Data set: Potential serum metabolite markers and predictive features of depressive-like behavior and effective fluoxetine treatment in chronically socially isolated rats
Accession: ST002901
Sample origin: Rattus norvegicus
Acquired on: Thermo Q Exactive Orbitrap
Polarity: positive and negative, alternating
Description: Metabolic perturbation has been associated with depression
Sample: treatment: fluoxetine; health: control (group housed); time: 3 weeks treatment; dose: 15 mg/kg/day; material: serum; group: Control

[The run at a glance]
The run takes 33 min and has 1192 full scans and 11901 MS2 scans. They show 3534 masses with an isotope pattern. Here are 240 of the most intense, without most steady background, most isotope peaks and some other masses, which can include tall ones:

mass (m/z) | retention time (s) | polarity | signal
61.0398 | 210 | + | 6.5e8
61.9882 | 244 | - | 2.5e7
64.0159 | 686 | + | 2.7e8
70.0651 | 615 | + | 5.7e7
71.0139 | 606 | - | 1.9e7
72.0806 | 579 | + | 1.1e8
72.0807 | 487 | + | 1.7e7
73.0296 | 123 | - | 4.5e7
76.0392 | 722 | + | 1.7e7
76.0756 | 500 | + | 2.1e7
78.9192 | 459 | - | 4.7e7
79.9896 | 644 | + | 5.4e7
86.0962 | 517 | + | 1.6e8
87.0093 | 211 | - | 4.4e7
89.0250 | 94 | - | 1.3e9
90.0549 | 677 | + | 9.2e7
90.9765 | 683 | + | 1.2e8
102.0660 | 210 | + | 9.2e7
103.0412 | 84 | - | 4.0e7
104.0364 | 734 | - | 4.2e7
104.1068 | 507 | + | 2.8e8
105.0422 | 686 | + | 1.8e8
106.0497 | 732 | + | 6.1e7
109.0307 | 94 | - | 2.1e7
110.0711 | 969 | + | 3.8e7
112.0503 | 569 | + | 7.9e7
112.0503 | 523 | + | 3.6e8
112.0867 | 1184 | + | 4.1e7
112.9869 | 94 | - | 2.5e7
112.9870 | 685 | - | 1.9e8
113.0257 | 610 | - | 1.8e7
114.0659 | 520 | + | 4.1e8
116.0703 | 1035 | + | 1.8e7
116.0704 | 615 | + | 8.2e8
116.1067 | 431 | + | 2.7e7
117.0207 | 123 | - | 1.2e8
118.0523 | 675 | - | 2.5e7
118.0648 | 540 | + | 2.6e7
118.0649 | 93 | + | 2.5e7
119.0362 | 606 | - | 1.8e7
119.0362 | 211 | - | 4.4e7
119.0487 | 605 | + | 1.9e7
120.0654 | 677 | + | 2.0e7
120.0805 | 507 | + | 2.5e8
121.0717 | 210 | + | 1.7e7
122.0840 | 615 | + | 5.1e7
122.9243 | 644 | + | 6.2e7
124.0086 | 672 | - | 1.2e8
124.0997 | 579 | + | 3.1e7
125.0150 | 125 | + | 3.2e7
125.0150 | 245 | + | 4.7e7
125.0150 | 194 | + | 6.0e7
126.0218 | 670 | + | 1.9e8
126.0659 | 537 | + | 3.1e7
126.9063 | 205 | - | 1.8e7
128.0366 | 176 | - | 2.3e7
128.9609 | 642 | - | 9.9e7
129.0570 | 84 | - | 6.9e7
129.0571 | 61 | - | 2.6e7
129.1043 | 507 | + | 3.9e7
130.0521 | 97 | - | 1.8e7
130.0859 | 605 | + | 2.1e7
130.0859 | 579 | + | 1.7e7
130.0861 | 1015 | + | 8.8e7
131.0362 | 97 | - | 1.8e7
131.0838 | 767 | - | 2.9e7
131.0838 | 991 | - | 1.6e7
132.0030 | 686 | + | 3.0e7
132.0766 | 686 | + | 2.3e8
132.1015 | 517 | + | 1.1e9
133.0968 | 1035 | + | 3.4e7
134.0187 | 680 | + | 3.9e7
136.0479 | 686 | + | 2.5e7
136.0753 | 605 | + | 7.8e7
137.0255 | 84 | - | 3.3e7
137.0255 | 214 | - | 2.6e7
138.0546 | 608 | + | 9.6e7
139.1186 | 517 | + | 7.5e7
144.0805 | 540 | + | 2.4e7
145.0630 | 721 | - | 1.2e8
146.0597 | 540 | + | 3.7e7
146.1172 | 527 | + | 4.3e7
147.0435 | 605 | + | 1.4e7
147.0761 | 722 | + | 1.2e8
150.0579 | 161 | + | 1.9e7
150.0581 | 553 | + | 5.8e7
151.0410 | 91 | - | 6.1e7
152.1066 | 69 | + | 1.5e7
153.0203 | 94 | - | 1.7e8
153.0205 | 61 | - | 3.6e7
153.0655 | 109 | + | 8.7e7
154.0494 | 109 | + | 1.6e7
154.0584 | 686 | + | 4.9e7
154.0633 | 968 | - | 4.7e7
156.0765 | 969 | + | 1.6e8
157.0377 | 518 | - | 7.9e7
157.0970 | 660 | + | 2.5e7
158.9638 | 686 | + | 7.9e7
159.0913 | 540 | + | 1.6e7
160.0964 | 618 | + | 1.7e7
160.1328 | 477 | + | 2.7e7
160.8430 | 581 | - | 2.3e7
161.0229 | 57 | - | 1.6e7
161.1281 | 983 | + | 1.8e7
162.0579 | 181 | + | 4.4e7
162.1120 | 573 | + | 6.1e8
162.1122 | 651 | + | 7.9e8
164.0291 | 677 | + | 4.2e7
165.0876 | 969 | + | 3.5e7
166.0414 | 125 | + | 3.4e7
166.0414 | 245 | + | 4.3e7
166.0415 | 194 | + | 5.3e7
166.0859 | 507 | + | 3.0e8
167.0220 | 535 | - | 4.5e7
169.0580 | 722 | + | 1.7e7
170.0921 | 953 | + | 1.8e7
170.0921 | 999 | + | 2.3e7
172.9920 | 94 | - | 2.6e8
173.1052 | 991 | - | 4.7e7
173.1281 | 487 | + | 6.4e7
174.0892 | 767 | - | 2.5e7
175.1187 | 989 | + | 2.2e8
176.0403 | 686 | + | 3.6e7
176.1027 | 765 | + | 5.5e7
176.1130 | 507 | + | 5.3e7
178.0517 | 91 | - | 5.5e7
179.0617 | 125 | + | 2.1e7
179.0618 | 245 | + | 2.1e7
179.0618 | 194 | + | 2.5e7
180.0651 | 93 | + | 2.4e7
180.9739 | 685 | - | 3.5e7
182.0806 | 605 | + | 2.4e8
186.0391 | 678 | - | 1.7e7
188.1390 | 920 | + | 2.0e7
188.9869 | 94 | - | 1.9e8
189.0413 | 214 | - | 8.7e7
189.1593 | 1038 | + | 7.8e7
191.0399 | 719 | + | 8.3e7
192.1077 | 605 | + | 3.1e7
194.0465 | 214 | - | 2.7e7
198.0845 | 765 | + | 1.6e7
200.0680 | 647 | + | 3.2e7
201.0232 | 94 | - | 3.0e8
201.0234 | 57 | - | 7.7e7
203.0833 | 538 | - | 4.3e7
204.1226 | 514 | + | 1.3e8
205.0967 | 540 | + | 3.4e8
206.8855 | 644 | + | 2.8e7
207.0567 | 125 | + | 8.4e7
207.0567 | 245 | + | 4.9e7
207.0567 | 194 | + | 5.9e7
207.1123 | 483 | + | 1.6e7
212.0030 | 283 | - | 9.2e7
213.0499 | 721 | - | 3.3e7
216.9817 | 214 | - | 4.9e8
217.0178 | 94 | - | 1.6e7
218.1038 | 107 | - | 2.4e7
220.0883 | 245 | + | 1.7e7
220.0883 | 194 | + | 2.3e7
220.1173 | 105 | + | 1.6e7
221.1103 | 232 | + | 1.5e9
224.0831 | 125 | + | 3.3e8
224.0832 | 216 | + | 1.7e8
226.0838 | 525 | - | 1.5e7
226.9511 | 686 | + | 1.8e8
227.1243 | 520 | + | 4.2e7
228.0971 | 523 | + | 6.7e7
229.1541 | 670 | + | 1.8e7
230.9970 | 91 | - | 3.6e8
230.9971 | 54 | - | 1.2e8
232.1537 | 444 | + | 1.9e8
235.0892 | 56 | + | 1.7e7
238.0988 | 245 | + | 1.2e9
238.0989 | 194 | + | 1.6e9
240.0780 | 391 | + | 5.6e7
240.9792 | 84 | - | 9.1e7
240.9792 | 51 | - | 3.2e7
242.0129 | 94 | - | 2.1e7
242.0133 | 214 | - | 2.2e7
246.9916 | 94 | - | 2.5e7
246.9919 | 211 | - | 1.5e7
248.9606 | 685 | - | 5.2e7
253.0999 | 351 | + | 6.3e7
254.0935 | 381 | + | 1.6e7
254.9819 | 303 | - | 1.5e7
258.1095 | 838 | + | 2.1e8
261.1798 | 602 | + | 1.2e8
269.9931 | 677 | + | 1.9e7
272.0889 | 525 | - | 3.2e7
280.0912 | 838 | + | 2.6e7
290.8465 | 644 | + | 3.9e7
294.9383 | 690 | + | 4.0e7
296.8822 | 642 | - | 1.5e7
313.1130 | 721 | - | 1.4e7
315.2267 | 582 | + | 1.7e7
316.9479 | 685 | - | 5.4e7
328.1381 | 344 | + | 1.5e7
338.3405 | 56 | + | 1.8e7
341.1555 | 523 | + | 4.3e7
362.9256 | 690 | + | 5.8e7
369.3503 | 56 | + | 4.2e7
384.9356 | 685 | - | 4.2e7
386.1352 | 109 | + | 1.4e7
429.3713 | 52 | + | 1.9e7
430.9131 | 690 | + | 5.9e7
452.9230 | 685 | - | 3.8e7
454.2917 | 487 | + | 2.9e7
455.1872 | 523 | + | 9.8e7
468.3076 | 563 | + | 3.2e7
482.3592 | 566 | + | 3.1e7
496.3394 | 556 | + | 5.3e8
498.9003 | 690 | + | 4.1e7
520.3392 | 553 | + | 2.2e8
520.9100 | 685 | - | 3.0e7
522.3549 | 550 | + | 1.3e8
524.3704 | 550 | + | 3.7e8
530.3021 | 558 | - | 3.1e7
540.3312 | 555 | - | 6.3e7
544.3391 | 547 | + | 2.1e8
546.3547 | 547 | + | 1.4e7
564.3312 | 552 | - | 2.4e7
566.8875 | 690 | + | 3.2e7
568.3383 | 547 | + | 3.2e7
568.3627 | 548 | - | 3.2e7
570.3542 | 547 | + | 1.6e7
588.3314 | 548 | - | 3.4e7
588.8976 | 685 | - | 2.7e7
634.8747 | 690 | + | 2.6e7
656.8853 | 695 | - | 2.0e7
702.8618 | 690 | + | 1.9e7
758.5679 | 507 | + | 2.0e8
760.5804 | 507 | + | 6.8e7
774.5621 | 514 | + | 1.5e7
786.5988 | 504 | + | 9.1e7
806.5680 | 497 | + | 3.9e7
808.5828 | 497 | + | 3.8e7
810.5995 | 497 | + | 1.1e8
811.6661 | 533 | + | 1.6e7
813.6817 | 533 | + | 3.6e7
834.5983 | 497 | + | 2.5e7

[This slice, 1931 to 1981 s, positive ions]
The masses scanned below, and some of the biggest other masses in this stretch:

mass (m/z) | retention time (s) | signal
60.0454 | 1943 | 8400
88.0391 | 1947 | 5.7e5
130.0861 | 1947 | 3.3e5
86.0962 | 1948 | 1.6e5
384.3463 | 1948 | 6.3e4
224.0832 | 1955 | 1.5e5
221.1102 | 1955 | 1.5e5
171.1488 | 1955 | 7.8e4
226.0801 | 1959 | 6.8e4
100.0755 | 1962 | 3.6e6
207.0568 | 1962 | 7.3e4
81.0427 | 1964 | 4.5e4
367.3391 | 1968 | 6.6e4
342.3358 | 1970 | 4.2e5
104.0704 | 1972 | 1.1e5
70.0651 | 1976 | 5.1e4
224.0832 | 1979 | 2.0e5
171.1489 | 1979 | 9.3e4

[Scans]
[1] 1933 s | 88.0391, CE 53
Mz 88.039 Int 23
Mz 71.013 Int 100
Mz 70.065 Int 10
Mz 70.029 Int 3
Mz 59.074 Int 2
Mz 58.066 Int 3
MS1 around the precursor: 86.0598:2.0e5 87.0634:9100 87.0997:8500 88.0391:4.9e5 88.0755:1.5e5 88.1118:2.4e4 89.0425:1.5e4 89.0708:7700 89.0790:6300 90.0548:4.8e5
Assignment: Composition C3H6NO2+; not identified further. Confidence 1.00.
Annotated peaks: 88.039 C3H6NO2+ (precursor) | 71.013 C3H3O2+ loss of NH3

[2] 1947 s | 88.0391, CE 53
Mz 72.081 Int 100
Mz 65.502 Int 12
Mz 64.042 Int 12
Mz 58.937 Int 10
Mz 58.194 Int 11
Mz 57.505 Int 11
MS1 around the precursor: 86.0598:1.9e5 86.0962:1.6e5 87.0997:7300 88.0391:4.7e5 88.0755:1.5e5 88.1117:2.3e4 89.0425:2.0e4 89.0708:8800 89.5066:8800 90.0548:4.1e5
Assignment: Tentative composition C3H6NO2+. Much of the strong signal is not assigned to this ion.

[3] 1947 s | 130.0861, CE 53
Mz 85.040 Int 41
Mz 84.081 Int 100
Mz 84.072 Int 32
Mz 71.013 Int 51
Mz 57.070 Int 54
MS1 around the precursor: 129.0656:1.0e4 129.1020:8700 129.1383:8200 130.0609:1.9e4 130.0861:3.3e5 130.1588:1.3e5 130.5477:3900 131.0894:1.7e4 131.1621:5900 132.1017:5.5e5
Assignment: Composition C6H12NO2+; not identified further. Confidence 1.00.
Annotated peaks: 84.081 C5H10N+ loss of CH2O2 | 71.013 C3H3O2+ loss of C3H9N | 57.070 C4H9+ loss of C2H3NO2

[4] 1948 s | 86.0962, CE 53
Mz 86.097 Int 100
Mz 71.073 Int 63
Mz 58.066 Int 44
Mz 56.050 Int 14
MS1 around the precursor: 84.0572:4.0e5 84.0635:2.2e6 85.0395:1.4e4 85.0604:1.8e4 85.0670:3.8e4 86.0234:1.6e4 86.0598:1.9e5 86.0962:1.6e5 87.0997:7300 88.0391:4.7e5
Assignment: Composition C5H12N+; not identified further. Confidence 1.00. Class: Organonitrogen compounds.
Annotated peaks: 86.097 C5H12N+ (precursor) | 58.066 C3H8N+ loss of C2H4 | 56.050 C3H6N+ loss of C2H6

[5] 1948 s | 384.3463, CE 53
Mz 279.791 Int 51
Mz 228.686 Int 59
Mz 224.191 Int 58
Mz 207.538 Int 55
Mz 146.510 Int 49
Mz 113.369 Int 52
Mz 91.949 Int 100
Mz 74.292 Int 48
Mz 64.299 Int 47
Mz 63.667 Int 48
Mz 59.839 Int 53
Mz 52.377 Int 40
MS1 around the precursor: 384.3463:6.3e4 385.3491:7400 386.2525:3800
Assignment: Tentative composition C23H46NO3+. Much of the strong signal is not assigned to this ion.

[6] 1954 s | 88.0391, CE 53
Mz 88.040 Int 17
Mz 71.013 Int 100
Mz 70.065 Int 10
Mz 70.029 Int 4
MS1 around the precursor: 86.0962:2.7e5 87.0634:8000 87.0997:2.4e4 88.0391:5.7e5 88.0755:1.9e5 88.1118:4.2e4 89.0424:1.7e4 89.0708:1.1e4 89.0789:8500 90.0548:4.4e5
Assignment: Composition C3H6NO2+; not identified further. Confidence 1.00.
Annotated peaks: 88.040 C3H6NO2+ (precursor) | 71.013 C3H3O2+ loss of NH3

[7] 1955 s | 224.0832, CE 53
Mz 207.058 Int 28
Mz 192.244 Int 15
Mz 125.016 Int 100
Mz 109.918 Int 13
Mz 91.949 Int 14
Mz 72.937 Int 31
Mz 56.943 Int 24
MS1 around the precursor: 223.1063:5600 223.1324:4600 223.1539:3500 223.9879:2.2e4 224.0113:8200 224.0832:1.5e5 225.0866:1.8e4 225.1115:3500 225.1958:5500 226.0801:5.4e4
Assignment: Composition C12H15ClNO+; not identified further. Confidence 0.91.
Annotated peaks: 207.058 C12H12ClO+ loss of NH3 | 125.016 C7H6Cl+ loss of C5H9NO

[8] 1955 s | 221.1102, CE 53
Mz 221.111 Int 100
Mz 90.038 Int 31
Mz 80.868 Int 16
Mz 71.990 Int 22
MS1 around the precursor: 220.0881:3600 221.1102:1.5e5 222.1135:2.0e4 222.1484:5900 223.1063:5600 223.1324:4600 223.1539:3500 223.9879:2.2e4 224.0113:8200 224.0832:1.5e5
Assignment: Best structure, with high confidence: Xylazine, Cc1cccc(C)c1NC1=NCCCS1 (C12H16N2S, [M+H]+). Confidence 0.90. Class: Benzene and substituted derivatives.
Possible structures for C12H16N2S [M+H]+ (probability): 90% Xylazine, Cc1cccc(C)c1NC1=NCCCS1 | 10% other
Annotated peaks: 221.111 C12H17N2S+ (precursor) | 90.038 C3H8NS+ loss of C9H9N | 71.990 C2H2NS+ loss of C10H15N

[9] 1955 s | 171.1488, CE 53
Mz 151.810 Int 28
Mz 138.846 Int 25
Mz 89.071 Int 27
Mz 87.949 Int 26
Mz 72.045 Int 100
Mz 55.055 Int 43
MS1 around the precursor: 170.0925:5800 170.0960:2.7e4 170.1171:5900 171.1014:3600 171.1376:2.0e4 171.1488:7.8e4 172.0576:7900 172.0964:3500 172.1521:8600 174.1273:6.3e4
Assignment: Likely formula C9H18N2O ([M+H]+, ion C9H19N2O+). Confidence 0.94. Class: Organic carbonic acids and derivatives.
Possible structures for C9H18N2O [M+H]+ (probability): 10% 3-Cyclohexyl-1,1-dimethylurea, CN(C)C(=O)NC1CCCCC1 | 4% N,N,4,4,6-pentamethyl-5,6-dihydro-1,3-oxazin-2-amine, CC1CC(C)(C)N=C(N(C)C)O1 | 86% other
Annotated peaks: 89.071 C3H9N2O+ loss of C6H10 | 72.045 C3H6NO+ loss of C6H13N | 55.055 C4H7+ loss of C5H12N2O

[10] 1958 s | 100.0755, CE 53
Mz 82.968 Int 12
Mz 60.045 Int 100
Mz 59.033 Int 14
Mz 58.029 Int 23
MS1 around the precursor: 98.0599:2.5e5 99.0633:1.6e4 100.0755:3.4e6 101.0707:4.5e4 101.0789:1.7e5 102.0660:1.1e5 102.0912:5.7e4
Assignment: Composition C5H10NO+; not identified further. Confidence 1.00.
Annotated peaks: 60.045 C2H6NO+ loss of C3H4 | 58.029 C2H4NO+ loss of C3H6

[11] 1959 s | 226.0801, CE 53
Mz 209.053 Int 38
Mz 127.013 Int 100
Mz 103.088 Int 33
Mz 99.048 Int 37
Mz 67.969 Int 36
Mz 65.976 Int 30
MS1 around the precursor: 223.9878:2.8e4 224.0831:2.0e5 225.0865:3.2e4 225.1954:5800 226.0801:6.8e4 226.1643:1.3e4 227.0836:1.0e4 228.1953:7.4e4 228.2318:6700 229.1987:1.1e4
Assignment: Tentative composition C12H15ClNO+. The selected precursor is its M+2 isotope peak.

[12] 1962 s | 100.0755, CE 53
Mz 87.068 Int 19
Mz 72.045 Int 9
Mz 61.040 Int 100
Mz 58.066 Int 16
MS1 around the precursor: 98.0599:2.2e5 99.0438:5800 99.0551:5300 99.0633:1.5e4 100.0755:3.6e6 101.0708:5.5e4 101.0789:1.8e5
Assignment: Likely formula C5H9NO ([M+H]+, ion C5H10NO+). Much of the strong signal is not assigned to this ion.

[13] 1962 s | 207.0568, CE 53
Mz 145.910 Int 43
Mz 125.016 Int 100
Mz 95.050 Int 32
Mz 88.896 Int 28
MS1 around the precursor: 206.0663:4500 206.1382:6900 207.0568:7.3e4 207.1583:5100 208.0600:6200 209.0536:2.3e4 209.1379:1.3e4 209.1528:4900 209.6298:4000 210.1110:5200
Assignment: Tentative composition C12H12ClO+. Another ion of the same compound would help confirm this. Confidence 0.88.
Annotated peaks: 125.016 C7H6Cl+ loss of C5H6O | 95.050 C6H7O+ loss of C6H5Cl

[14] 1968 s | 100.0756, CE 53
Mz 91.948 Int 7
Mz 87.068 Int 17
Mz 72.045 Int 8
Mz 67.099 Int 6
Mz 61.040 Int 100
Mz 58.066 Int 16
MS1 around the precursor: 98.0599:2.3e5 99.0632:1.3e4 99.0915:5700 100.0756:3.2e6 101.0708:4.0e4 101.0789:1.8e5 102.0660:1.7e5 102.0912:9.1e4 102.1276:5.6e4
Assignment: Composition C5H10NO+; not identified further. Much of the strong signal is not assigned to this ion.

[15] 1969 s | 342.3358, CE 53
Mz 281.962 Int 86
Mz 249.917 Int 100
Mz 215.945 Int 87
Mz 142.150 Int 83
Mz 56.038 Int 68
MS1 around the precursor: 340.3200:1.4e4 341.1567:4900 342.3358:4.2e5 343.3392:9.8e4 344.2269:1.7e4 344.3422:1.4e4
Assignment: Tentative composition C21H44NO2+. Much of the strong signal is not assigned to this ion.

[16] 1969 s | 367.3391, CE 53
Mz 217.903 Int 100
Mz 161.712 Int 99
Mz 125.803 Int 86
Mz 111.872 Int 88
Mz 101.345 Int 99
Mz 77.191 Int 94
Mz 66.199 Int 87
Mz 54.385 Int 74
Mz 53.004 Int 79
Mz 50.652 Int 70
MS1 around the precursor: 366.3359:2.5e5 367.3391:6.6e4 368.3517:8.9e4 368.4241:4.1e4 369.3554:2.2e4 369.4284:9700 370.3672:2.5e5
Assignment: Tentative composition C23H44NO2+. The selected precursor is its M+1 isotope peak.

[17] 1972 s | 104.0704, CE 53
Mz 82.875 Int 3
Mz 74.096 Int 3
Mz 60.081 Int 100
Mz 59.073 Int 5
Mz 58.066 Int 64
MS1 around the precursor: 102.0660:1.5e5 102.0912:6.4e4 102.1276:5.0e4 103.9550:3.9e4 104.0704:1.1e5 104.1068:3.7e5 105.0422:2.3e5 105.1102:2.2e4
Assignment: Likely formula C4H9NO2 ([M+H]+, ion C4H10NO2+). Confidence 0.74. The spectrum may be mixed.
Annotated peaks: 60.081 C3H10N+ loss of CO2 | 58.066 C3H8N+ loss of CH2O2

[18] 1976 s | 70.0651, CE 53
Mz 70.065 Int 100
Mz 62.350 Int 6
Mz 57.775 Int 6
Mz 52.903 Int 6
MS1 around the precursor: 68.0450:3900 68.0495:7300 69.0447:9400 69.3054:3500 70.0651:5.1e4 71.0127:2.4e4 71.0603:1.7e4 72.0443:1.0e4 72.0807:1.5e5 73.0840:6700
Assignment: Tentative composition C4H8N+. May be an in-source fragment.

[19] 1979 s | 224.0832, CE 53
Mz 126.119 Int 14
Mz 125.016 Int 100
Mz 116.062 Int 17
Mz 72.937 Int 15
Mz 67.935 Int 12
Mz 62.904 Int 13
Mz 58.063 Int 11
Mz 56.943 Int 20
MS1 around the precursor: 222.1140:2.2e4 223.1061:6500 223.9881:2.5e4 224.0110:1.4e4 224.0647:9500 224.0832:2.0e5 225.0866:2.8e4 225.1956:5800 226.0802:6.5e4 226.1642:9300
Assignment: Tentative composition C12H15ClNO+. Confidence 0.81.
Annotated peaks: 125.016 C7H6Cl+ loss of C5H9NO | 116.062 C9H8+•

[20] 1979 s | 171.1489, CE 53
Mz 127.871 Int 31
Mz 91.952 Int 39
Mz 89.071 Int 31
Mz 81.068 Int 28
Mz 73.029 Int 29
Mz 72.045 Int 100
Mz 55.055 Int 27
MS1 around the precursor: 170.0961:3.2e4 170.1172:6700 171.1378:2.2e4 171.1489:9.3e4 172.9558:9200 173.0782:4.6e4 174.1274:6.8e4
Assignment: Likely formula C9H18N2O ([M+H]+, ion C9H19N2O+). Confidence 0.74. Class: Organic carbonic acids and derivatives.
Possible structures for C9H18N2O [M+H]+ (probability): 26% 3-Cyclohexyl-1,1-dimethylurea, CN(C)C(=O)NC1CCCCC1 | 3% N,N,4,4,6-pentamethyl-5,6-dihydro-1,3-oxazin-2-amine, CC1CC(C)(C)N=C(N(C)C)O1 | 71% other
Annotated peaks: 89.071 C3H9N2O+ loss of C6H10 | 72.045 C3H6NO+ loss of C6H13N | 55.055 C4H7+ loss of C5H12N2O

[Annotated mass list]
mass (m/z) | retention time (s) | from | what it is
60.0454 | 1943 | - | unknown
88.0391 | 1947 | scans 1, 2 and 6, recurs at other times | C3H6NO2+ (perhaps background, or a peak's tail)
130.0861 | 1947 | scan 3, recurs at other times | C6H12NO2+ (perhaps background, or a peak's tail)
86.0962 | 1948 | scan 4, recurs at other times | C5H12N+ (perhaps background, or a peak's tail)
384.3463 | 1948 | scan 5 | tentatively C23H46NO3+ (the spectrum may be mixed)
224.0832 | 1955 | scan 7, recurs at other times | C12H15ClNO+ (perhaps background, or a peak's tail)
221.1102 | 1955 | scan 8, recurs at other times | Xylazine, C12H16N2S [M+H]+ (perhaps background, or a peak's tail)
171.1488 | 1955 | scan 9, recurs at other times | probably C9H18N2O [M+H]+ (perhaps background, or a peak's tail)
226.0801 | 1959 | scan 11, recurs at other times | perhaps an isotope peak of C12H15ClNO+ (perhaps background, or a peak's tail)
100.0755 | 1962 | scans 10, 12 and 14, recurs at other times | probably C5H9NO [M+H]+ (the spectrum may be mixed) (perhaps background, or a peak's tail)
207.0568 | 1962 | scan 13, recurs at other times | tentatively C12H12ClO+ (perhaps background, or a peak's tail)
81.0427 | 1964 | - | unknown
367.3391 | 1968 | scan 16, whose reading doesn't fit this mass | unknown
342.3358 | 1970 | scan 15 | tentatively C21H44NO2+ (the spectrum may be mixed)
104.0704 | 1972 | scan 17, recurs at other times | probably C4H9NO2 [M+H]+ (the spectrum may be mixed) (perhaps background, or a peak's tail)
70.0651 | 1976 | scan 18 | tentatively C4H8N+
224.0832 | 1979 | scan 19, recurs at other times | tentatively C12H15ClNO+ (perhaps background, or a peak's tail)
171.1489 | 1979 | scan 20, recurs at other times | probably C9H18N2O [M+H]+ (perhaps background, or a peak's tail)